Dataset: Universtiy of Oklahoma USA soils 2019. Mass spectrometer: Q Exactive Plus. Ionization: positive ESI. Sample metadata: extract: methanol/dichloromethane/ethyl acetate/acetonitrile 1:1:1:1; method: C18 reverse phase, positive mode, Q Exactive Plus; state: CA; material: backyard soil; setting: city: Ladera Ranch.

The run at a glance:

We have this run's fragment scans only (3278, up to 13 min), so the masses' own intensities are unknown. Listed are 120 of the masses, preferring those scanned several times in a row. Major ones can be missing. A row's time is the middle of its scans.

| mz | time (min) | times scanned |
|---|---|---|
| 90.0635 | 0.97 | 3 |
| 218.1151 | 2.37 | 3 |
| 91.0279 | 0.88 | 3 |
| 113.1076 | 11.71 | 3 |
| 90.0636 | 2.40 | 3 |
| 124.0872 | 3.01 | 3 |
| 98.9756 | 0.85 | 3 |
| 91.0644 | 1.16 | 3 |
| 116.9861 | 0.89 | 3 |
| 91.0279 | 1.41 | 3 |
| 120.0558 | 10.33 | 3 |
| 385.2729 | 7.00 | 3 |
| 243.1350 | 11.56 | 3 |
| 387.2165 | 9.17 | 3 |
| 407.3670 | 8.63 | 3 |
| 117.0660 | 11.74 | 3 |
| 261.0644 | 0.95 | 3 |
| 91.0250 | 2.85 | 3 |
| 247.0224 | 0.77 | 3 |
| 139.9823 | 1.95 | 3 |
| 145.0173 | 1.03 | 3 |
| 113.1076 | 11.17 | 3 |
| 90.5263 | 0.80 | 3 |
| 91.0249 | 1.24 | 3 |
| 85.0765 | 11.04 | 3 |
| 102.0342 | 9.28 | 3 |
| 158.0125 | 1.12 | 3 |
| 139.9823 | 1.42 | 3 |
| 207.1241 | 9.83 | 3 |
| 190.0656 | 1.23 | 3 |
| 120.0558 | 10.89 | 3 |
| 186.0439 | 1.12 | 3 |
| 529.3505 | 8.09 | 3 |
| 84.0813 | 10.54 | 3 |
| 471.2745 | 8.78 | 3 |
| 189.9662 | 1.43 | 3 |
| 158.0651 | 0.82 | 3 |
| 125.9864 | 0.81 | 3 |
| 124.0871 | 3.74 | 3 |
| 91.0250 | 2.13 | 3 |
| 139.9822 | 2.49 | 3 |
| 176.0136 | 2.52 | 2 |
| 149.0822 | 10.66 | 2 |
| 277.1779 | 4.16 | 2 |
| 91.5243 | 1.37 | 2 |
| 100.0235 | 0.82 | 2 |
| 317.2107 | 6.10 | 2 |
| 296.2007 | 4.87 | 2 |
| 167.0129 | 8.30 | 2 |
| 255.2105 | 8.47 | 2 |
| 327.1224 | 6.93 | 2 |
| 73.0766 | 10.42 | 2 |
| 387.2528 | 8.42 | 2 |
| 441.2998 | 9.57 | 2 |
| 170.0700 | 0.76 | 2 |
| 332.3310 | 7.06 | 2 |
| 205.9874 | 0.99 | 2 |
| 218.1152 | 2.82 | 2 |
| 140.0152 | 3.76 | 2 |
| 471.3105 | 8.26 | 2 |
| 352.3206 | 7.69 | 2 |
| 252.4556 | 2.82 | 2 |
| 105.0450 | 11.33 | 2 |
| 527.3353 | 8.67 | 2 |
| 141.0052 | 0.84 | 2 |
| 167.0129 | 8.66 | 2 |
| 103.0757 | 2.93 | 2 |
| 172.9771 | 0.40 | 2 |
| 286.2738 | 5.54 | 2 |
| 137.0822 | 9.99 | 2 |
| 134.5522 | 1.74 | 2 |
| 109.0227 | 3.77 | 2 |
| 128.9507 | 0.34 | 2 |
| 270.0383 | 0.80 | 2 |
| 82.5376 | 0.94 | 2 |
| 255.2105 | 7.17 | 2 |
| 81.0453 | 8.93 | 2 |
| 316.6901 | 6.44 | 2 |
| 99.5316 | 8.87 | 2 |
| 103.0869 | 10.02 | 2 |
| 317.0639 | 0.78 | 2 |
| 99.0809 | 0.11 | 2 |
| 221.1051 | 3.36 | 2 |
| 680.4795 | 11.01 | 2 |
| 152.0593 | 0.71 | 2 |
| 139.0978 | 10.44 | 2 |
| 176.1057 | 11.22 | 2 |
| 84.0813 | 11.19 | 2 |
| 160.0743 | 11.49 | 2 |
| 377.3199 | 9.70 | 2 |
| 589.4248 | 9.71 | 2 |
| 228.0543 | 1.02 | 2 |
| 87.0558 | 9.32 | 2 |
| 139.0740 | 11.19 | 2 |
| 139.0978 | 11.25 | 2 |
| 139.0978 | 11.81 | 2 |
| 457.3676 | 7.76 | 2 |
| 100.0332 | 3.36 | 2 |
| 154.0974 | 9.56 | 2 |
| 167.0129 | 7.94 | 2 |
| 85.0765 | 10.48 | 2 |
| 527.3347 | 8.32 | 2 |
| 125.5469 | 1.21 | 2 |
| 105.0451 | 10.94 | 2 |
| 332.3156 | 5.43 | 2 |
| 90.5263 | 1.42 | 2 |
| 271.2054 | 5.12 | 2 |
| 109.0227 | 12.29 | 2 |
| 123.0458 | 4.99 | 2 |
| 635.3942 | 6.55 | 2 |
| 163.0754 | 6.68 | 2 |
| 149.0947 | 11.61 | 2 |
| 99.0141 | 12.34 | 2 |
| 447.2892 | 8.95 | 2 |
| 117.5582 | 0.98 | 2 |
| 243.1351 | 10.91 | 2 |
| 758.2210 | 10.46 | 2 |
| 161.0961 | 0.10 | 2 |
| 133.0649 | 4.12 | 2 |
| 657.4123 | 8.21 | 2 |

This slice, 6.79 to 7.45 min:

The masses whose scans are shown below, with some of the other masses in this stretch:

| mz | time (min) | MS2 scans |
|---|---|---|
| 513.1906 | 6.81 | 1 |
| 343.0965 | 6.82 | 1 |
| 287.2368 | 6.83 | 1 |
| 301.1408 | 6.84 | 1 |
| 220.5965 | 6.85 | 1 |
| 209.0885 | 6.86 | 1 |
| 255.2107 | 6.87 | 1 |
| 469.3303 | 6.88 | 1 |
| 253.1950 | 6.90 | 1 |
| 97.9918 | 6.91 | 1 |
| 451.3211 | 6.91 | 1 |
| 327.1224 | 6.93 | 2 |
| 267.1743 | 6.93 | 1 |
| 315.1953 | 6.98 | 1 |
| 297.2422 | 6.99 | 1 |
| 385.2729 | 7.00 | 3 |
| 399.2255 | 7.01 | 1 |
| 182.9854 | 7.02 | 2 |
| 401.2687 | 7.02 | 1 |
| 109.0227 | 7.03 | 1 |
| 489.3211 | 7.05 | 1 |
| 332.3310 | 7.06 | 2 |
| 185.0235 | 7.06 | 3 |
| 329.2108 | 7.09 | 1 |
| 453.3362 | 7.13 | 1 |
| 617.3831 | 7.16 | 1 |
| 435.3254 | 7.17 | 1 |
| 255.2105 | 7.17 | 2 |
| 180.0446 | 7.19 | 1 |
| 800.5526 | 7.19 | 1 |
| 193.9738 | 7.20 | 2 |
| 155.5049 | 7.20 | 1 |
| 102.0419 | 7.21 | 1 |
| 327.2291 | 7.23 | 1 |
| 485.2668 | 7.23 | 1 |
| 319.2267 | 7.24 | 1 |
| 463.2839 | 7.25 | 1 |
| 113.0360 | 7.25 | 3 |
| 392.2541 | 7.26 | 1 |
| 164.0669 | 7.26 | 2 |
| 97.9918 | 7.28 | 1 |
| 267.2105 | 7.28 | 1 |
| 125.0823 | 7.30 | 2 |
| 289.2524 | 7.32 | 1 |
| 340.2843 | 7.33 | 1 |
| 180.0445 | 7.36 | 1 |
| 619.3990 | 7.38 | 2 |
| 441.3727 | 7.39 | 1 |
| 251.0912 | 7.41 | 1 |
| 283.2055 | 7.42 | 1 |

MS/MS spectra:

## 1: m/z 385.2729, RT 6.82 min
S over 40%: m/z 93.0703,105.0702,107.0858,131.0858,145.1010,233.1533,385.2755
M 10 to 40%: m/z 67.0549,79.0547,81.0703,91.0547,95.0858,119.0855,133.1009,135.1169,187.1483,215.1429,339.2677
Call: Ion formula C25H37O3+; adduct and structure open. Class: Prenol lipids.
Peaks: 385.2755: precursor | 339.2677: C24H35O+ (loss of CH2O2) | 233.1533: C15H21O2+ | 215.1429: C15H19O+ | 187.1483: C14H19+ | 145.1010: C11H13+ | 135.1169: C10H15+ | 133.1009: C10H13+ | 131.0858: C10H11+ | 119.0855: C9H11+ | 107.0858: C8H11+ | 105.0702: C8H9+ | 95.0858: C7H11+ | 93.0703: C7H9+ | 91.0547: C7H7+ | 81.0703: C6H9+ | 79.0547: C6H7+ | 67.0549: C5H7+

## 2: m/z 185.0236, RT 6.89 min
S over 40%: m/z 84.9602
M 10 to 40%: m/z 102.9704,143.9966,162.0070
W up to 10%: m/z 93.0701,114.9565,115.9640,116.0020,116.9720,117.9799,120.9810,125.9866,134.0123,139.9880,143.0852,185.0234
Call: Likely calcium adduct ion: CaC5H9N2O3+.

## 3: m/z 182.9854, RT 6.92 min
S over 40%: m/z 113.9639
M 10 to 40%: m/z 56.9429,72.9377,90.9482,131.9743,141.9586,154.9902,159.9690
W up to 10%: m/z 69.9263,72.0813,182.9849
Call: Likely inorganic or metal-containing ion.

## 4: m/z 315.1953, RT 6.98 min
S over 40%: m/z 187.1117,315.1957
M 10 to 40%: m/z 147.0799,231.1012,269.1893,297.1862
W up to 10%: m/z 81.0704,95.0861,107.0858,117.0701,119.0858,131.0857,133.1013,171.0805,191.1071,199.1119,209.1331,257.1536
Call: Ion formula C20H27O3+; adduct and structure open.
Peaks: 315.1957: precursor | 297.1862: C20H25O2+ (loss of H2O) | 269.1893: C19H25O+ (loss of CH2O2) | 257.1536: C17H21O2+ (loss of C3H6O) | 231.1012: C14H15O3+ (loss of C6H12) | 209.1331: C16H17+ | 199.1119: C14H15O+ | 191.1071: C12H15O2+ | 187.1117: C13H15O+ | 171.0805: C12H11O+ | 147.0799: C10H11O+ | 133.1013: C10H13+ | 131.0857: C10H11+ | 119.0858: C9H11+ | 117.0701: C9H9+ | 107.0858: C8H11+ | 95.0861: C7H11+ | 81.0704: C6H9+

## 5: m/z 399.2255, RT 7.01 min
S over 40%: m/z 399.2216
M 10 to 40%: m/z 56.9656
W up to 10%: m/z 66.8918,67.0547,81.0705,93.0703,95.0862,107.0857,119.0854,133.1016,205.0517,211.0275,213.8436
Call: Low-mass fragments fit 133.1016 C10H13+, 119.0854 C9H11+, 107.0857 C8H11+, 95.0862 C7H11+, 93.0703 C7H9+, 81.0705 C6H9+, 67.0547 C5H7+. Formula: undetermined. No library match.

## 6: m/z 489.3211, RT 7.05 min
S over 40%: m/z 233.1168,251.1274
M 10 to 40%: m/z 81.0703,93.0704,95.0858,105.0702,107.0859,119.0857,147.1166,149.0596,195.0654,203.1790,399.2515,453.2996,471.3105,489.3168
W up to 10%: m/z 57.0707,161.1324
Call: Ion formula C29H45O6+; adduct and structure open.
Peaks: 489.3168: precursor | 471.3105: C29H43O5+ (loss of H2O) | 453.2996: C29H41O4+ (loss of 2 H2O) | 251.1274: C14H19O4+ | 233.1168: C14H17O3+ | 203.1790: C15H23+ | 195.0654: C10H11O4+ | 161.1324: C12H17+ | 149.0596: C9H9O2+ | 147.1166: C11H15+ | 119.0857: C9H11+ | 107.0859: C8H11+ | 105.0702: C8H9+ | 95.0858: C7H11+ | 93.0704: C7H9+ | 81.0703: C6H9+ | 57.0707: C4H9+

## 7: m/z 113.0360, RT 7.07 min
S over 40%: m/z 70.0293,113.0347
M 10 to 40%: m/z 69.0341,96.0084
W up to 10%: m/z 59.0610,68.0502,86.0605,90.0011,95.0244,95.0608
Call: [M+H]+ of C4H4N2O2; best candidate, uncertain: Uracil, O=c1cc[nH]c(=O)[nH]1.
Peaks: 113.0347: precursor | 96.0084: C4H2NO2+ (loss of NH3) | 95.0244: C4H3N2O+ (loss of H2O) | 70.0293: C3H4NO+ (loss of HNCO)
Structure candidates for C4H4N2O2 [M+H]+, most likely first: Uracil, O=c1cc[nH]c(=O)[nH]1 (52%) | not listed (48%)

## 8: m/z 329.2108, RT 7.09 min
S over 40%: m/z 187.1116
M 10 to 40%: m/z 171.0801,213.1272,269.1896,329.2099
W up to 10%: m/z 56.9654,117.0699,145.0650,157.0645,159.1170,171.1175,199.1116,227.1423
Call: Ion formula C21H29O3+; adduct and structure open.
Peaks: 329.2099: precursor | 269.1896: C19H25O+ (loss of C2H4O2) | 213.1272: C15H17O+ | 199.1116: C14H15O+ | 187.1116: C13H15O+ | 171.0801: C12H11O+

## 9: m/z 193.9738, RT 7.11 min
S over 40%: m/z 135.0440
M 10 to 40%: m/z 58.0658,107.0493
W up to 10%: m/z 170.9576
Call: Formula: undetermined. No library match.

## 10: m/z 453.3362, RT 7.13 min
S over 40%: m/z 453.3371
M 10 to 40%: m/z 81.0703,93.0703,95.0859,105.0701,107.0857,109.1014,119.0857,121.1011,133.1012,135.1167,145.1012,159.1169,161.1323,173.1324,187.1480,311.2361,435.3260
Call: Ion formula C30H45O3+; adduct and structure open.
Peaks: 453.3371: precursor | 435.3260: C30H43O2+ (loss of H2O) | 187.1480: C14H19+ | 173.1324: C13H17+ | 161.1323: C12H17+ | 159.1169: C12H15+ | 145.1012: C11H13+ | 135.1167: C10H15+ | 133.1012: C10H13+ | 121.1011: C9H13+ | 119.0857: C9H11+ | 109.1014: C8H13+ | 107.0857: C8H11+ | 105.0701: C8H9+ | 95.0859: C7H11+ | 93.0703: C7H9+ | 81.0703: C6H9+

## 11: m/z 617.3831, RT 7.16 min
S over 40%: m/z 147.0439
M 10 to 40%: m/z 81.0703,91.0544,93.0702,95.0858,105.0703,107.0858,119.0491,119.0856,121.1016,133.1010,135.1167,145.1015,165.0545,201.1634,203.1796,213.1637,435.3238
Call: C39H53O6+; most likely C39H52O6 as [M+H]+. No structure assigned.
Peaks: 213.1637: C16H21+ | 203.1796: C15H23+ | 201.1634: C15H21+ | 165.0545: C9H9O3+ | 147.0439: C9H7O2+ | 145.1015: C11H13+ | 135.1167: C10H15+ | 133.1010: C10H13+ | 121.1016: C9H13+ | 119.0856: C9H11+ | 119.0491: C8H7O+ | 107.0858: C8H11+ | 105.0703: C8H9+ | 95.0858: C7H11+ | 93.0702: C7H9+ | 91.0544: C7H7+ | 81.0703: C6H9+

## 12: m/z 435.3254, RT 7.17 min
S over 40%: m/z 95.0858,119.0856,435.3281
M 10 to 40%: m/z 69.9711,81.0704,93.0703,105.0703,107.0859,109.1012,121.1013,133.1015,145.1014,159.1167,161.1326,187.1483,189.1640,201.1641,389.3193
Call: Ion formula C30H43O2+; adduct and structure open.
Peaks: 435.3281: precursor | 389.3193: C29H41+ (loss of CH2O2) | 201.1641: C15H21+ | 189.1640: C14H21+ | 187.1483: C14H19+ | 161.1326: C12H17+ | 159.1167: C12H15+ | 145.1014: C11H13+ | 133.1015: C10H13+ | 121.1013: C9H13+ | 119.0856: C9H11+ | 109.1012: C8H13+ | 107.0859: C8H11+ | 105.0703: C8H9+ | 95.0858: C7H11+ | 93.0703: C7H9+ | 81.0704: C6H9+

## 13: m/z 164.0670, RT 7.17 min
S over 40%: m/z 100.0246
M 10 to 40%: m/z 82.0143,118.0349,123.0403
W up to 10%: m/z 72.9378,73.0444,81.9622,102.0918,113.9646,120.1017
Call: Likely magnesium adduct ion: MgC6H10N3O+.

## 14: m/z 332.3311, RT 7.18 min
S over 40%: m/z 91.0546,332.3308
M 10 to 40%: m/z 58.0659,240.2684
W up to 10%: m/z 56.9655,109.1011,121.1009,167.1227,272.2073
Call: Likely Benzyl-dimethyl-tetradecylammonium, CCCCCCCCCCCCCC[N+](C)(C)Cc1ccccc1 or a close isomer (C23H42N, [M]+).
Peaks: 332.3308: precursor | 240.2684: C16H34N+ (loss of C7H8) | 91.0546: C7H7+ | 58.0659: C3H8N+

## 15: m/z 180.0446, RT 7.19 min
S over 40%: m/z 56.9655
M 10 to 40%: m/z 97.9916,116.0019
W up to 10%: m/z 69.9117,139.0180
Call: Likely calcium adduct ion: CaC6H10N3O+.

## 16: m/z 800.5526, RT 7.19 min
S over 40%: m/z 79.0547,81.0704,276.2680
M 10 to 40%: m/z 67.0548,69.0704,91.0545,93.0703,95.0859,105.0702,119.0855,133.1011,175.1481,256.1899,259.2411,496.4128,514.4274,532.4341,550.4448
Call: Low-mass fragments fit 133.1011 C10H13+, 119.0855 C9H11+, 105.0702 C8H9+, 95.0859 C7H11+, 93.0703 C7H9+, 91.0545 C7H7+, 81.0704 C6H9+, 79.0547 C6H7+, 69.0704 C5H9+, 67.0548 C5H7+. Commonly read as 91.0545 (benzyl or tropylium), though other structures fit. Formula: undetermined. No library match.

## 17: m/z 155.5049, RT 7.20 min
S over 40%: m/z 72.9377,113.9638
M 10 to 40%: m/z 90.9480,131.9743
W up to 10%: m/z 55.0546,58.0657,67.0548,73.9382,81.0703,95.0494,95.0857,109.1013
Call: Likely inorganic or metal-containing ion.

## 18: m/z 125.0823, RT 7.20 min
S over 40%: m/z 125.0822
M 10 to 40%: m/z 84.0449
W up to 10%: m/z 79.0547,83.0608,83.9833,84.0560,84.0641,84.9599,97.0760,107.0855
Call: Low-mass fragments fit 97.0760 C5H9N2+, 84.0560 C3H6N3+, 84.0449 C4H6NO+, 83.0608 C4H7N2+, 79.0547 C6H7+. Commonly read as 84.0449 (glutamate or glutamine fragment), though other structures fit. Formula: undetermined. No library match.

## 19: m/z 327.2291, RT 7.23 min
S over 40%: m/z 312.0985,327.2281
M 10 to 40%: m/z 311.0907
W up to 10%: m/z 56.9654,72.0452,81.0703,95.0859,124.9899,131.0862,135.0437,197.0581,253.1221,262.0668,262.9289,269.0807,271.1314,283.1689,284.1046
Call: Low-mass fragments fit 131.0862 C10H11+, 95.0859 C7H11+, 81.0703 C6H9+. Formula: undetermined. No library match.

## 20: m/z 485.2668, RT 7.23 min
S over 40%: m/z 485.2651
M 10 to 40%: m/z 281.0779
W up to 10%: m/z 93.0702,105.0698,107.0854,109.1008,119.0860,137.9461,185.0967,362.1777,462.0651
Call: Formula candidates: C25H42O7P+ 0.61. If right, neutral C25H41O7P, [M+H]+. Assuming C25H42O7P+: fragment formulas: 281.0779 C10H18O7P+, 185.0967 C13H13O+, 119.0860 C9H11+, 109.1008 C8H13+, 107.0854 C8H11+, 105.0698 C8H9+, 93.0702 C7H9+. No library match.

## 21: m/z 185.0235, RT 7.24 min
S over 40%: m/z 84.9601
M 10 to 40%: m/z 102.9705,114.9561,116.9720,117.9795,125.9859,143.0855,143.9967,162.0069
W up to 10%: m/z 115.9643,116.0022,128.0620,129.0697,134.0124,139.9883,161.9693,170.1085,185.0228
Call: Likely inorganic or metal-containing ion.

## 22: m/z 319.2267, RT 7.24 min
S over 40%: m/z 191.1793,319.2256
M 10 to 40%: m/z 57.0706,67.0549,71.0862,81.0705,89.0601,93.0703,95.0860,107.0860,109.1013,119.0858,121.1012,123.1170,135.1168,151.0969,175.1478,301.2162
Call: Ion formula C20H31O3+; adduct and structure open.
Peaks: 319.2256: precursor | 301.2162: C20H29O2+ (loss of H2O) | 191.1793: C14H23+ | 175.1478: C13H19+ | 135.1168: C10H15+ | 123.1170: C9H15+ | 121.1012: C9H13+ | 119.0858: C9H11+ | 109.1013: C8H13+ | 107.0860: C8H11+ | 95.0860: C7H11+ | 93.0703: C7H9+ | 81.0705: C6H9+ | 71.0862: C5H11+ | 67.0549: C5H7+ | 57.0706: C4H9+

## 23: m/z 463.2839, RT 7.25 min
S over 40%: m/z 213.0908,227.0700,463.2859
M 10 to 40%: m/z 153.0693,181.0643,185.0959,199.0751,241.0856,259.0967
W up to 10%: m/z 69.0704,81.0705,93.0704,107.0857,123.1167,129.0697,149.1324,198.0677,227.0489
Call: Formula candidates: C30H39O4+ 0.83; C22H43N2O6S+ 0.16. Assuming C30H39O4+: peaks explained: 259.0967 C15H15O4+, 241.0856 C15H13O3+, 227.0700 C14H11O3+, 213.0908 C14H13O2+, 199.0751 C13H11O2+, 185.0959 C13H13O+, 181.0643 C13H9O+, 153.0693 C12H9+, 149.1324 C11H17+, 129.0697 C10H9+, 123.1167 C9H15+, 107.0857 C8H11+, 81.0705 C6H9+, 69.0704 C5H9+. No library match.

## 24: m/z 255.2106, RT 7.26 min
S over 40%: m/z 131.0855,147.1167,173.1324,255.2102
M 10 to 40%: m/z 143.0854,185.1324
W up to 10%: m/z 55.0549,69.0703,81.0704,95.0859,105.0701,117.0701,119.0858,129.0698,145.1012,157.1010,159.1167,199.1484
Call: Ion formula C19H27+; adduct and structure open.
Peaks: 255.2102: precursor | 199.1484: C15H19+ (loss of C4H8) | 185.1324: C14H17+ (loss of C5H10) | 173.1324: C13H17+ (loss of C6H10) | 159.1167: C12H15+ (loss of C7H12) | 147.1167: C11H15+ | 145.1012: C11H13+ | 143.0854: C11H11+ | 131.0855: C10H11+ | 119.0858: C9H11+ | 117.0701: C9H9+ | 105.0701: C8H9+ | 95.0859: C7H11+ | 81.0704: C6H9+
Structure candidates, most likely first: 18-Norabieta-8,11,13-trien-4-ol, CC(C)c1ccc2c(c1)CCC1C(C)(O)CCCC21C as [M+H-H2O]+ (20%) | C=C1CCCC2(C)c3ccc(C(C)C)cc3CCC12 as [M+H]+ (17%) | CC1=CCC2(C)c3ccc(C(C)C)cc3CCC2C1 as [M+H]+ (4%) | not listed (59%)

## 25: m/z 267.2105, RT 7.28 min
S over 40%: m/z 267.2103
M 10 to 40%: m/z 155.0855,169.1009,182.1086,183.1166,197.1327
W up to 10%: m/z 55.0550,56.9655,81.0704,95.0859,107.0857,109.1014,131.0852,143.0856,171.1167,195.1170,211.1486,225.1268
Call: Ion formula C20H27+; adduct and structure open.
Peaks: 267.2103: precursor | 211.1486: C16H19+ (loss of C4H8) | 197.1327: C15H17+ (loss of C5H10) | 195.1170: C15H15+ (loss of C5H12) | 183.1166: C14H15+ (loss of C6H12) | 182.1086: C14H14+• | 171.1167: C13H15+ (loss of C7H12) | 169.1009: C13H13+ (loss of C7H14) | 155.0855: C12H11+ | 143.0856: C11H11+ | 131.0852: C10H11+ | 109.1014: C8H13+ | 107.0857: C8H11+ | 95.0859: C7H11+ | 81.0704: C6H9+ | 55.0550: C4H7+

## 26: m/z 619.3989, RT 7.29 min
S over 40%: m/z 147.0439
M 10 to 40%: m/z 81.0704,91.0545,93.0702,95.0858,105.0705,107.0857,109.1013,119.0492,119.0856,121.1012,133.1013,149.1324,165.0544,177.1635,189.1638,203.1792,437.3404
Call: [M+H]+ of C39H54O6; a weak lead is 3-O-cis-Coumaroylmaslinic acid, CC1(C)CCC2(C(=O)O)CCC3(C)C(=CCC4C5(C)CC(O)C(OC(=O)C=Cc6ccc(O)cc6)C(C)(C)C5CCC43C)C2C1 or something close to it. Class: Prenol lipids.
Peaks: 437.3404: C30H45O2+ | 203.1792: C15H23+ | 189.1638: C14H21+ | 177.1635: C13H21+ | 165.0544: C9H9O3+ | 149.1324: C11H17+ | 147.0439: C9H7O2+ | 133.1013: C10H13+ | 121.1012: C9H13+ | 119.0856: C9H11+ | 119.0492: C8H7O+ | 109.1013: C8H13+ | 107.0857: C8H11+ | 105.0705: C8H9+ | 95.0858: C7H11+ | 93.0702: C7H9+ | 91.0545: C7H7+ | 81.0704: C6H9+
Structure candidates for C39H54O6 [M+H]+, most likely first: 3-O-cis-Coumaroylmaslinic acid, CC1(C)CCC2(C(=O)O)CCC3(C)C(=CCC4C5(C)CC(O)C(OC(=O)C=Cc6ccc(O)cc6)C(C)(C)C5CCC43C)C2C1 (12%) | CC1CCC2(C(=O)O)CCC3(C)C(=CCC4C5(C)CC(O)C(OC(=O)C=Cc6ccc(O)cc6)C(C)(C)C5CCC43C)C2C1C (7%) | coumaroylhederagenin, CC1(C)CCC2(C(=O)O)CCC3(C)C(=CCC4C5(C)CCC(O)C(C)(COC(=O)C=Cc6ccc(O)cc6)C5CCC43C)C2C1 (3%) | not listed (78%)

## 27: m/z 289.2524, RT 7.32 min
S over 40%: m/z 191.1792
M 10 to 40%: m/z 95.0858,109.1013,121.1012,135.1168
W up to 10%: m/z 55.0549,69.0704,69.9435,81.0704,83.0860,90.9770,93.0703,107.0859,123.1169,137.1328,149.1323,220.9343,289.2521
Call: Ion formula C20H33O+; adduct and structure open.
Peaks: 289.2521: precursor | 191.1792: C14H23+ (loss of C6H10O) | 149.1323: C11H17+ | 135.1168: C10H15+ | 121.1012: C9H13+ | 109.1013: C8H13+ | 107.0859: C8H11+ | 95.0858: C7H11+ | 93.0703: C7H9+ | 81.0704: C6H9+ | 69.0704: C5H9+

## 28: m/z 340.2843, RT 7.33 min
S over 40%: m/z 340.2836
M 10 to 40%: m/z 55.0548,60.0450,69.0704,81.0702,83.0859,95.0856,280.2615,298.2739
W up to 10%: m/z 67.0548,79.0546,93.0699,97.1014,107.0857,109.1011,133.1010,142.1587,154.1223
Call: C20H38NO3+; most likely C20H37NO3 as [M+H]+. No structure assigned. Class: Fatty Acyls.
Peaks: 340.2836: precursor | 298.2739: C18H36NO2+ (loss of C2H2O) | 154.1223: C9H16NO+ | 142.1587: C9H20N+ | 133.1010: C10H13+ | 109.1011: C8H13+ | 107.0857: C8H11+ | 97.1014: C7H13+ | 95.0856: C7H11+ | 93.0699: C7H9+ | 83.0859: C6H11+ | 81.0702: C6H9+ | 79.0546: C6H7+ | 69.0704: C5H9+ | 67.0548: C5H7+ | 60.0450: C2H6NO+ | 55.0548: C4H7+

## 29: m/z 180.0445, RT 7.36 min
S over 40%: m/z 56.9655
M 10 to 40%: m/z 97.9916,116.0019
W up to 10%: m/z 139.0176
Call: Likely calcium adduct ion: CaC6H10N3O+.

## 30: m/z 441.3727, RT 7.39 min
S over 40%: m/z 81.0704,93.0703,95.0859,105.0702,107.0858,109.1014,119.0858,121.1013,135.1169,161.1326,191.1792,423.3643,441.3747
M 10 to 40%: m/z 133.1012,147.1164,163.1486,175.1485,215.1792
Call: Ion formula C30H49O2+; adduct and structure open.
Peaks: 441.3747: precursor | 423.3643: C30H47O+ (loss of H2O) | 215.1792: C16H23+ | 191.1792: C14H23+ | 175.1485: C13H19+ | 163.1486: C12H19+ | 161.1326: C12H17+ | 147.1164: C11H15+ | 135.1169: C10H15+ | 133.1012: C10H13+ | 121.1013: C9H13+ | 119.0858: C9H11+ | 109.1014: C8H13+ | 107.0858: C8H11+ | 105.0702: C8H9+ | 95.0859: C7H11+ | 93.0703: C7H9+ | 81.0704: C6H9+

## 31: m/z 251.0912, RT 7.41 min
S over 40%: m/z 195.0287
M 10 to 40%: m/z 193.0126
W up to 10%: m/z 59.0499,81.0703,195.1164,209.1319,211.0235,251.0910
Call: C13H15O5+; most likely C13H14O5 as [M+H]+. No structure assigned.
Peaks: 251.0910: precursor | 195.0287: C9H7O5+ (loss of C4H8) | 193.0126: C9H5O5+ (loss of C4H10)
Structure candidates for C13H14O5 [M+H]+, most likely first: CC(C)=CCc1c(O)c(C=O)c(O)c(C=O)c1O (in silico) (11%) | not listed (89%)

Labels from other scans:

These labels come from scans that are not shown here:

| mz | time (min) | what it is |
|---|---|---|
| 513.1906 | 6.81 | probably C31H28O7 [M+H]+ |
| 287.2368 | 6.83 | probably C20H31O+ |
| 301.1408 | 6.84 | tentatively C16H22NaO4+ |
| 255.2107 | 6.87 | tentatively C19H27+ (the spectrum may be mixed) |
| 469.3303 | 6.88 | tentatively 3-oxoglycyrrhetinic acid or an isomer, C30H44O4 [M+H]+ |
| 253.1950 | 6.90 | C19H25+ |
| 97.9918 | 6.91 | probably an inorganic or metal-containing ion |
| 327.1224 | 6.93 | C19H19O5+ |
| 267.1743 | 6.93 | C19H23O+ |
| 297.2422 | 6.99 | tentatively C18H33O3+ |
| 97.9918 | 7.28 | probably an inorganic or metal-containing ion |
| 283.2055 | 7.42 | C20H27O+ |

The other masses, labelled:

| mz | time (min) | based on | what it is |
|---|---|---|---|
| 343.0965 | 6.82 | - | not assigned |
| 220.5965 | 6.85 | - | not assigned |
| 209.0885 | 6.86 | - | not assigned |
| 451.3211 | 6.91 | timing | probably [M+H-H2O]+ of the molecule that gives 469.3303 (tentatively 3-oxoglycyrrhetinic acid or an isomer) |
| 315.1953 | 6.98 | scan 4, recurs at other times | C20H27O3+ (perhaps background, or a peak's tail) |
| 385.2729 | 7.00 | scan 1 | C25H37O3+ |
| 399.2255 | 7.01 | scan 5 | not assigned |
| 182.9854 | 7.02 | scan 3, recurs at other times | probably an inorganic or metal-containing ion (perhaps background, or a peak's tail) |
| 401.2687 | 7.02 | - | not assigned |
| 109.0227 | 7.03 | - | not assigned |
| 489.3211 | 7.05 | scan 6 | C29H45O6+ |
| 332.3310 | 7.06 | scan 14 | likely Benzyl-dimethyl-tetradecylammonium or an isomer, C23H42N [M]+, usually a lab contaminant |
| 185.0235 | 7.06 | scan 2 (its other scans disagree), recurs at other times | probably a calcium adduct ion (perhaps background, or a peak's tail) |
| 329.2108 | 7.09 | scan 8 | C21H29O3+ |
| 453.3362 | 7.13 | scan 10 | C30H45O3+ |
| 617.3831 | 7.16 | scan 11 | probably C39H52O6 [M+H]+ |
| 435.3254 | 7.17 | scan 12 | C30H43O2+ |
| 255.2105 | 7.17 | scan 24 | C19H27+ |
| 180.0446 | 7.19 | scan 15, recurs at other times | probably a calcium adduct ion (perhaps background, or a peak's tail) |
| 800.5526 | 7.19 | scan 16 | not assigned |
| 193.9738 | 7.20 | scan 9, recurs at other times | not assigned (perhaps background, or a peak's tail) |
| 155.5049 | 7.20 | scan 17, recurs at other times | probably an inorganic or metal-containing ion (perhaps background, or a peak's tail) |
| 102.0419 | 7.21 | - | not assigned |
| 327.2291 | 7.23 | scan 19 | not assigned |
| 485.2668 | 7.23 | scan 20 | not assigned |
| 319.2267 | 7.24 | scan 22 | C20H31O3+ |
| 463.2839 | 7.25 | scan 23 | not assigned |
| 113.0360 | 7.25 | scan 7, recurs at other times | tentatively Uracil, C4H4N2O2 [M+H]+ (perhaps background, or a peak's tail) |
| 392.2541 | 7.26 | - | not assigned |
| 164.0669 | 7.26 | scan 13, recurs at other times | probably a magnesium adduct ion (perhaps background, or a peak's tail) |
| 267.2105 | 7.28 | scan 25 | C20H27+ |
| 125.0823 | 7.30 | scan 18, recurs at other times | not assigned (perhaps background, or a peak's tail) |
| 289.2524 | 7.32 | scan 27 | C20H33O+ |
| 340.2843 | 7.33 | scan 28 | probably C20H37NO3 [M+H]+ |
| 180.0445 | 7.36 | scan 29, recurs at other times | probably a calcium adduct ion (perhaps background, or a peak's tail) |
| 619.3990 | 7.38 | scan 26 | tentatively 3-O-cis-Coumaroylmaslinic acid or an isomer, C39H54O6 [M+H]+ |
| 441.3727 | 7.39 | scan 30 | C30H49O2+ |
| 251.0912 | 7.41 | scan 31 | probably C13H14O5 [M+H]+ |

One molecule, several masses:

- At 6.88 min, 2 masses probably come from one molecule, tentatively 3-oxoglycyrrhetinic acid or an isomer (C30H44O4): 469.3303 [M+H]+ and 451.3211 [M+H-H2O]+.